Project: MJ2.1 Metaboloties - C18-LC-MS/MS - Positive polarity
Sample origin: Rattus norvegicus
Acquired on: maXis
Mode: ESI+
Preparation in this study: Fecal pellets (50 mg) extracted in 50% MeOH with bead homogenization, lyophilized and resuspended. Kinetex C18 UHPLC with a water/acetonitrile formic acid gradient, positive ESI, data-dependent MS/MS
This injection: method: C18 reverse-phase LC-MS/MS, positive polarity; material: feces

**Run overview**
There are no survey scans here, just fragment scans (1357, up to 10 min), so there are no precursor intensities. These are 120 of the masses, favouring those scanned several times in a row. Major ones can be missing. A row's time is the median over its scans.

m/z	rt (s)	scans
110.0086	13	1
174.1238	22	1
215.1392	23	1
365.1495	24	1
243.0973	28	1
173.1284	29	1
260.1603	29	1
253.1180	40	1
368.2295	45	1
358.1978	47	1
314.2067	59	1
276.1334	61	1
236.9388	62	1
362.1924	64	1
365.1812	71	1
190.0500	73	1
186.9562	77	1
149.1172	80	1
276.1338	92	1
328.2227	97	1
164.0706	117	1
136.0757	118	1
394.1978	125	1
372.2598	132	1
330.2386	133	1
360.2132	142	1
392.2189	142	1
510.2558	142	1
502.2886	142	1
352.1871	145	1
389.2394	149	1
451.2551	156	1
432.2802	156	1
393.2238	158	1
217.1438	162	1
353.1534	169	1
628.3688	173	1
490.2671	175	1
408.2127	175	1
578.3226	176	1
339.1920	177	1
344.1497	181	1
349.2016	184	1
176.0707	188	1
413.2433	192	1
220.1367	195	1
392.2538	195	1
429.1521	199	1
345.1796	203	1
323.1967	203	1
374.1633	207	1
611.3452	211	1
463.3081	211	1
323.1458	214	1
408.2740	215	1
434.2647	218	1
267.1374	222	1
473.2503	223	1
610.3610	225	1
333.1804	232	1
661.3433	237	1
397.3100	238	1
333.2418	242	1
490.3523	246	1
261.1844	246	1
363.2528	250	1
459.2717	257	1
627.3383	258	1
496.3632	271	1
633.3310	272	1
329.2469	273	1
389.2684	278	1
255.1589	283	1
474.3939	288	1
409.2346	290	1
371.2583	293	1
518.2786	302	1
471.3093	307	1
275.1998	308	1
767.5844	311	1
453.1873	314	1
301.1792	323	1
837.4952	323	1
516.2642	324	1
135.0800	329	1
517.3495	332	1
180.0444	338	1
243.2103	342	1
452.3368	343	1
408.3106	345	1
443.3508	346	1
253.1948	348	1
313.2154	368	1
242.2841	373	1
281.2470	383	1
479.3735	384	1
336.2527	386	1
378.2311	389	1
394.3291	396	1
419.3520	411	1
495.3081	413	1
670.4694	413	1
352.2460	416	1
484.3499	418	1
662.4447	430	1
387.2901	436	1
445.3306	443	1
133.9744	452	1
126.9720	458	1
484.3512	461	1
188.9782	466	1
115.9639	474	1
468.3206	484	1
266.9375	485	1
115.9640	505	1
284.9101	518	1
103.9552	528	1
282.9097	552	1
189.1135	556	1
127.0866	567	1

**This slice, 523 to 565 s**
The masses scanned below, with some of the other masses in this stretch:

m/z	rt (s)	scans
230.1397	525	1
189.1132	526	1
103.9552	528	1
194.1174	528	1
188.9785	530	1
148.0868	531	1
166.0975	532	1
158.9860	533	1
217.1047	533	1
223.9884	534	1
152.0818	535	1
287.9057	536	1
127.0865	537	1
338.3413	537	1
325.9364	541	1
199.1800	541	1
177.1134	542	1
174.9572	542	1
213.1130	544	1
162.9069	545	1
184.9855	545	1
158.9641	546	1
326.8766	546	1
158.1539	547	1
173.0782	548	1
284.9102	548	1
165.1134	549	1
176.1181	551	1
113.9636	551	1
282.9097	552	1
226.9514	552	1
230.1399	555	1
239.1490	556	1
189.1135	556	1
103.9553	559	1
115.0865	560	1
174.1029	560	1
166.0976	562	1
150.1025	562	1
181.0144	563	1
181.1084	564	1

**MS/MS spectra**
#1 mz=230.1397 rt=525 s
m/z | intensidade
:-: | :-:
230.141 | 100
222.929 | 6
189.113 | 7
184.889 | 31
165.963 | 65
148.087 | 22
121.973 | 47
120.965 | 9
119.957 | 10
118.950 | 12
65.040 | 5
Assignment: Ion formula probably C12H16N5+. The call may need more than this one scan. Some main peaks are unassigned, so the spectrum may be mixed.

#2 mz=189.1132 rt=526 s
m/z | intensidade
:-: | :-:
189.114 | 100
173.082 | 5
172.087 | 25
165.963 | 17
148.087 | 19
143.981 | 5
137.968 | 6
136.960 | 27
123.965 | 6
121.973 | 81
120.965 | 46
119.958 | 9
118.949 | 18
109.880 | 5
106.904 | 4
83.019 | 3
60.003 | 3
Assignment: Reads as inorganic or metal-containing ion. This scan alone may not settle the call. (p = 0.78)

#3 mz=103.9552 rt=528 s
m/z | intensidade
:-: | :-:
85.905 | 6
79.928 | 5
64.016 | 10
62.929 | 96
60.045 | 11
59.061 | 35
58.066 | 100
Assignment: Not annotated.

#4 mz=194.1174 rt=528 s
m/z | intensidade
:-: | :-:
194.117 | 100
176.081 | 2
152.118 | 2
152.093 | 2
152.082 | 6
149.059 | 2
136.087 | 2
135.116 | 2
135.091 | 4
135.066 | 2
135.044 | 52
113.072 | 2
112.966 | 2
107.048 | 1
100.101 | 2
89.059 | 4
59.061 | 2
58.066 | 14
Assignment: Mass differences fit C3H9N to 135.044. [M]+ of C11H16NO2; best candidate, uncertain: (4-carboxyphenyl)methyl-trimethylazanium, C[N+](C)(C)Cc1ccc(C(=O)O)cc1. (p = 0.55).
Candidates for C11H16NO2 [M]+, with the chance of each:
55% (4-carboxyphenyl)methyl-trimethylazanium, C[N+](C)(C)Cc1ccc(C(=O)O)cc1
6% (3-carboxyphenyl)methyl-trimethylazanium, C[N+](C)(C)Cc1cccc(C(=O)O)c1
39% other

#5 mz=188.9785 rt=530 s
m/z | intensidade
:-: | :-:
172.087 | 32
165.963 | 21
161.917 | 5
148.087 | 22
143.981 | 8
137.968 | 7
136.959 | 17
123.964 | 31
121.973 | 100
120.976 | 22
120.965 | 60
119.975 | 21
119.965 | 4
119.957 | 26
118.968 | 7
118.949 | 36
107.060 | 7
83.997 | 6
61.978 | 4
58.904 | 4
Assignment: Reads as inorganic or metal-containing ion. (p = 0.80)

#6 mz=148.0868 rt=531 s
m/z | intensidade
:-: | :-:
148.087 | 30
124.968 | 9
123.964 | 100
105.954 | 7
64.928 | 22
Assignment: The ion is C8H10N3+. Another ion of the same compound would help confirm this. Some main peaks are unassigned, so the spectrum may be mixed.

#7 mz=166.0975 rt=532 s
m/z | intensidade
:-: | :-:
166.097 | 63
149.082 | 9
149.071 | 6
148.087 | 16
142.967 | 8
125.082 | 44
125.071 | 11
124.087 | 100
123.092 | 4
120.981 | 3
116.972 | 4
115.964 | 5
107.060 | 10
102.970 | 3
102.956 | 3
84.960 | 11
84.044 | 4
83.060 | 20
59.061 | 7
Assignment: Mass differences fit H2O to 148.087, C2H2O to 124.087. C8H12N3O+; most likely C8H11N3O as [M+H]+. No structure assigned. (p = 0.87).
Candidates for C8H11N3O [M+H]+, with the chance of each:
9% N-(2,5-dimethylpyrimidin-4-yl)acetamide, CC(=O)Nc1nc(C)ncc1C (in silico)
4% CC(=O)Nc1cnc(C)nc1C (in silico)
4% CC(=O)Nc1nc(C)cnc1C (in silico)
83% other

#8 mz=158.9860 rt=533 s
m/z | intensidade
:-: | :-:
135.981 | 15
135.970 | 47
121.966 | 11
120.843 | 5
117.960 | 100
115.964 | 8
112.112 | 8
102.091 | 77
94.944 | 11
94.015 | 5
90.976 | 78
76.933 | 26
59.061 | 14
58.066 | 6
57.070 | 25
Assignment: Reads as inorganic or metal-containing ion. (p = 0.80)

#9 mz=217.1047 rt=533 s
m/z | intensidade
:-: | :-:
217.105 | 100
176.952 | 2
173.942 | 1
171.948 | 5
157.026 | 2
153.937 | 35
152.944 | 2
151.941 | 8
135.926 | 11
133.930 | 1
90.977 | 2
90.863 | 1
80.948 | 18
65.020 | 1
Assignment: Reads as inorganic or metal-containing ion. (p = 0.80)

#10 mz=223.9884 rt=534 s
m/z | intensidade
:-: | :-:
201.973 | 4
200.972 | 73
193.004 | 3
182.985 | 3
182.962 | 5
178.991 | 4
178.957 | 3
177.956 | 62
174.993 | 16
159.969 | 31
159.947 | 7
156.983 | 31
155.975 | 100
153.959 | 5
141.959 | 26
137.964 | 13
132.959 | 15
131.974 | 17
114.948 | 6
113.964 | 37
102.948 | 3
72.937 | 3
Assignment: Reads as inorganic or metal-containing ion. (p = 0.80)

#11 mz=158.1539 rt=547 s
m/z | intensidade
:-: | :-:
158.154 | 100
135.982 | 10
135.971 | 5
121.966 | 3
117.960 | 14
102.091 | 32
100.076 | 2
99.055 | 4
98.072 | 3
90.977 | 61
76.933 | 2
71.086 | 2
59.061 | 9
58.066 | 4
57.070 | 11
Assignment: Mass differences fit C4H8 to 102.091. C9H20NO+; most likely C9H19NO as [M+H]+. No structure assigned.

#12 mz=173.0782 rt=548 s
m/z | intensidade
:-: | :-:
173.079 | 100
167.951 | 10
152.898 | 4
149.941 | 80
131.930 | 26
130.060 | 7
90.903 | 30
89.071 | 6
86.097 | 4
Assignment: Reads as inorganic or metal-containing ion. (p = 0.80)

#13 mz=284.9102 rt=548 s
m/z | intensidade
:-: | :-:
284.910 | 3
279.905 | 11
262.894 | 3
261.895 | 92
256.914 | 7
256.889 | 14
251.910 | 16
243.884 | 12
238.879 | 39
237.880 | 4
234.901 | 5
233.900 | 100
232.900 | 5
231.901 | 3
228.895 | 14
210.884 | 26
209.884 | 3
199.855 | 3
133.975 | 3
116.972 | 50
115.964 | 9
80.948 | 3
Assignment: Reads as inorganic or metal-containing ion. (p = 0.80)

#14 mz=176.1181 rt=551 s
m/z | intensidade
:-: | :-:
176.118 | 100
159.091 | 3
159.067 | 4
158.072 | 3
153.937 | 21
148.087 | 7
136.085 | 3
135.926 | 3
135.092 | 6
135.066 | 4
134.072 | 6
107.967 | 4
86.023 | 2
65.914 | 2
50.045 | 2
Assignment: Mass differences fit NH3 to 159.091, C2H4 to 148.087, C3H6 to 134.072. Ion formula probably C10H14N3+.

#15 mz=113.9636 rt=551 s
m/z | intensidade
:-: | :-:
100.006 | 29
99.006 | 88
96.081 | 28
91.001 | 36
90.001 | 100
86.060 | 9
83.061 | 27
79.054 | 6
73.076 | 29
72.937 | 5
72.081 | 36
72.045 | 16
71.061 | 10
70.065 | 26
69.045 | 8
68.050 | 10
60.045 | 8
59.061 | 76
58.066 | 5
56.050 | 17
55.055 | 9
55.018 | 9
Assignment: Unknown.

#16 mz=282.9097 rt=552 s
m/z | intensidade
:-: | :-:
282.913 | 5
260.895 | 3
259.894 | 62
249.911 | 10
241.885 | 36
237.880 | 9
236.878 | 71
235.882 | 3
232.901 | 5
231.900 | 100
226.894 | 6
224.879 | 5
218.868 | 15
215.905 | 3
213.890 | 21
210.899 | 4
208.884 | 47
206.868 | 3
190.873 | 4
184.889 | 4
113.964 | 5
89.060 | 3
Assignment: Reads as inorganic or metal-containing ion. (p = 0.80)

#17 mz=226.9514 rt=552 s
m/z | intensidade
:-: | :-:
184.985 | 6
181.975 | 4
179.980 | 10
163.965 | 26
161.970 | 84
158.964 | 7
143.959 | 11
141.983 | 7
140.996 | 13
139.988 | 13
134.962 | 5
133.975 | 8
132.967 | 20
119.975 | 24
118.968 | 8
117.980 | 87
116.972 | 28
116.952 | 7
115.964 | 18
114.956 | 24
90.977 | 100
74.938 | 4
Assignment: Reads as salt cluster ion. (p = 0.80)

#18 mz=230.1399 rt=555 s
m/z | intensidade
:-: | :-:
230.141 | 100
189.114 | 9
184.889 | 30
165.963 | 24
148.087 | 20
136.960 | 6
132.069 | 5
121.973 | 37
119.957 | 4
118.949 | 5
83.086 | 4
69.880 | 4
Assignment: Ion formula probably C12H16N5+. Another ion of the same compound would help confirm this.

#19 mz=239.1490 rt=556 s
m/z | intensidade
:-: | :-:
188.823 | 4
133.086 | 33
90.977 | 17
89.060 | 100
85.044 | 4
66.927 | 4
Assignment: Assigned ions: 133.086 C6H13O3+, 89.060 C4H9O2+. [M+H]+ of C10H22O6, probably pentaethylene glycol, OCCOCCOCCOCCOCCO. (p = 0.88).
Candidates for C10H22O6 [M+H]+, with the chance of each:
88% pentaethylene glycol, OCCOCCOCCOCCOCCO
12% other

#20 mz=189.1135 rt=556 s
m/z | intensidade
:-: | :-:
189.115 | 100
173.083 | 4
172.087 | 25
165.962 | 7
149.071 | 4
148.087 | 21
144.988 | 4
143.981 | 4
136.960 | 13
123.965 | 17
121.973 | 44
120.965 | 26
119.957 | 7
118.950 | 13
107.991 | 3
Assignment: Reads as inorganic or metal-containing ion. (p = 0.80)

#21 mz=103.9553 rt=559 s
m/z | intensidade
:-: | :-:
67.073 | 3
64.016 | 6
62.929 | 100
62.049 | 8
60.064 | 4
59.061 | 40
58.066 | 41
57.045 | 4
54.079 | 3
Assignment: Unknown.

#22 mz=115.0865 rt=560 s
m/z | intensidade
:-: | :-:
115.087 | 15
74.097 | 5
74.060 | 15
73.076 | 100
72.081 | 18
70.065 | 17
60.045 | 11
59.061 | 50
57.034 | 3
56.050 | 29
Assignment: Mass differences fit C2H2O to 73.076, HNCO to 72.081, CH3NO to 70.065. Assigned ions: 73.076 C3H9N2+, 59.061 C2H7N2+. C5H11N2O+; most likely C5H10N2O as [M+H]+. No structure assigned. (p = 0.89).
Candidates for C5H10N2O [M+H]+, with the chance of each:
8% N-(1-aminopropylidene)acetamide, CCC(N)=NC(C)=O
5% N-ethanimidoyl-N-methylacetamide, CC(=N)N(C)C(C)=O
87% other

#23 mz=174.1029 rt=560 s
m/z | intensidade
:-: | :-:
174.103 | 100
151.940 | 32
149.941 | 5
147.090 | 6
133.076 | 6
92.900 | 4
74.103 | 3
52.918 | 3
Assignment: Ion formula probably C10H12N3+. This scan alone may not settle the call.

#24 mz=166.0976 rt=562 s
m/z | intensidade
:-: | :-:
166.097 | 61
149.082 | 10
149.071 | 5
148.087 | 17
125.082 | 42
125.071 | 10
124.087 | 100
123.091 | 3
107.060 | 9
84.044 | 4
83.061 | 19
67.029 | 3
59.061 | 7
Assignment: Mass differences fit H2O to 148.087, C2H2O to 124.087. Peaks explained: 124.087 C6H10N3+, 83.061 C4H7N2+. C8H12N3O+; most likely C8H11N3O as [M+H]+. No structure assigned. (p = 0.89).
Candidates for C8H11N3O [M+H]+, with the chance of each:
9% N-(2,5-dimethylpyrimidin-4-yl)acetamide, CC(=O)Nc1nc(C)ncc1C (in silico)
4% CC(=O)Nc1cnc(C)nc1C (in silico)
4% CC(=O)Nc1nc(C)cnc1C (in silico)
83% other

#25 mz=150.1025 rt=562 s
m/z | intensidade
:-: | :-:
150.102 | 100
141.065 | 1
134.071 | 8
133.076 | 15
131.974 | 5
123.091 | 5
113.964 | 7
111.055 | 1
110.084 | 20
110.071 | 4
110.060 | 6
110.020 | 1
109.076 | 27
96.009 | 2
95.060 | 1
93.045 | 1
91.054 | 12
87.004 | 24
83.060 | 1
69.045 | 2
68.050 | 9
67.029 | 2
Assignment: Mass differences fit NH3 to 133.076, HCN to 123.091. Ion formula probably C8H12N3+. (p = 0.57)

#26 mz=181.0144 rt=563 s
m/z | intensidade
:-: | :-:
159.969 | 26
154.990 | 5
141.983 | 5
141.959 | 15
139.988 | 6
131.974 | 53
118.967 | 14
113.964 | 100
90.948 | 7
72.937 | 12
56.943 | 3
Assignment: Reads as inorganic or metal-containing ion. (p = 0.80)

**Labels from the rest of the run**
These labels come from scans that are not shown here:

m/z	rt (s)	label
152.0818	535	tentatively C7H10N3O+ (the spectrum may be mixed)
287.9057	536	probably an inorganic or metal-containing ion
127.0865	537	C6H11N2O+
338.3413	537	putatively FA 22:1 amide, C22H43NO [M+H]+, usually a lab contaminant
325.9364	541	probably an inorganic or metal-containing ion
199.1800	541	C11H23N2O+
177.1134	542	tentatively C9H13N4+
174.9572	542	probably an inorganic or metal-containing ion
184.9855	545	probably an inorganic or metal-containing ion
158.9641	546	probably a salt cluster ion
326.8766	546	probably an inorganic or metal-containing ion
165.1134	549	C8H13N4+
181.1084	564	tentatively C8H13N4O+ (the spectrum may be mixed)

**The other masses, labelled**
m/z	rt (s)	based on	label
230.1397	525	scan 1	tentatively C12H16N5+ (the spectrum may be mixed)
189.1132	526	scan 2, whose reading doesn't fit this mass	unassigned
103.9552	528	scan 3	unassigned
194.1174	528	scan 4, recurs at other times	tentatively (4-carboxyphenyl)methyl-trimethylazanium, C11H16NO2 [M]+, usually a lab contaminant (perhaps background, or a peak's tail)
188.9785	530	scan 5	probably an inorganic or metal-containing ion
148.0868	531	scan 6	probably C8H10N3+ (the spectrum may be mixed)
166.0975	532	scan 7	probably C8H11N3O [M+H]+
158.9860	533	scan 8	probably an inorganic or metal-containing ion
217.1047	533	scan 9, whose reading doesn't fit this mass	unassigned
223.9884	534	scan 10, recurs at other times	probably an inorganic or metal-containing ion (perhaps background, or a peak's tail)
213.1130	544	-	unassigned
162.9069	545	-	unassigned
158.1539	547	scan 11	probably C9H19NO [M+H]+
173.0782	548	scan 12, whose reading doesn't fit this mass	unassigned
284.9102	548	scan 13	probably an inorganic or metal-containing ion
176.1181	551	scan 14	tentatively C10H14N3+
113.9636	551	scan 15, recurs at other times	unassigned (perhaps background, or a peak's tail)
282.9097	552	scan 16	probably an inorganic or metal-containing ion
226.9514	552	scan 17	probably a salt cluster ion
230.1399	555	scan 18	tentatively C12H16N5+
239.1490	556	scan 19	likely pentaethylene glycol, C10H22O6 [M+H]+, usually a lab contaminant
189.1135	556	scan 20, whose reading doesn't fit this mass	unassigned
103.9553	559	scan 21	unassigned
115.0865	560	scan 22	probably C5H10N2O [M+H]+
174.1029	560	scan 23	tentatively C10H12N3+
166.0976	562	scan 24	probably C8H11N3O [M+H]+
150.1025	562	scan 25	tentatively C8H12N3+
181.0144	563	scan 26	probably an inorganic or metal-containing ion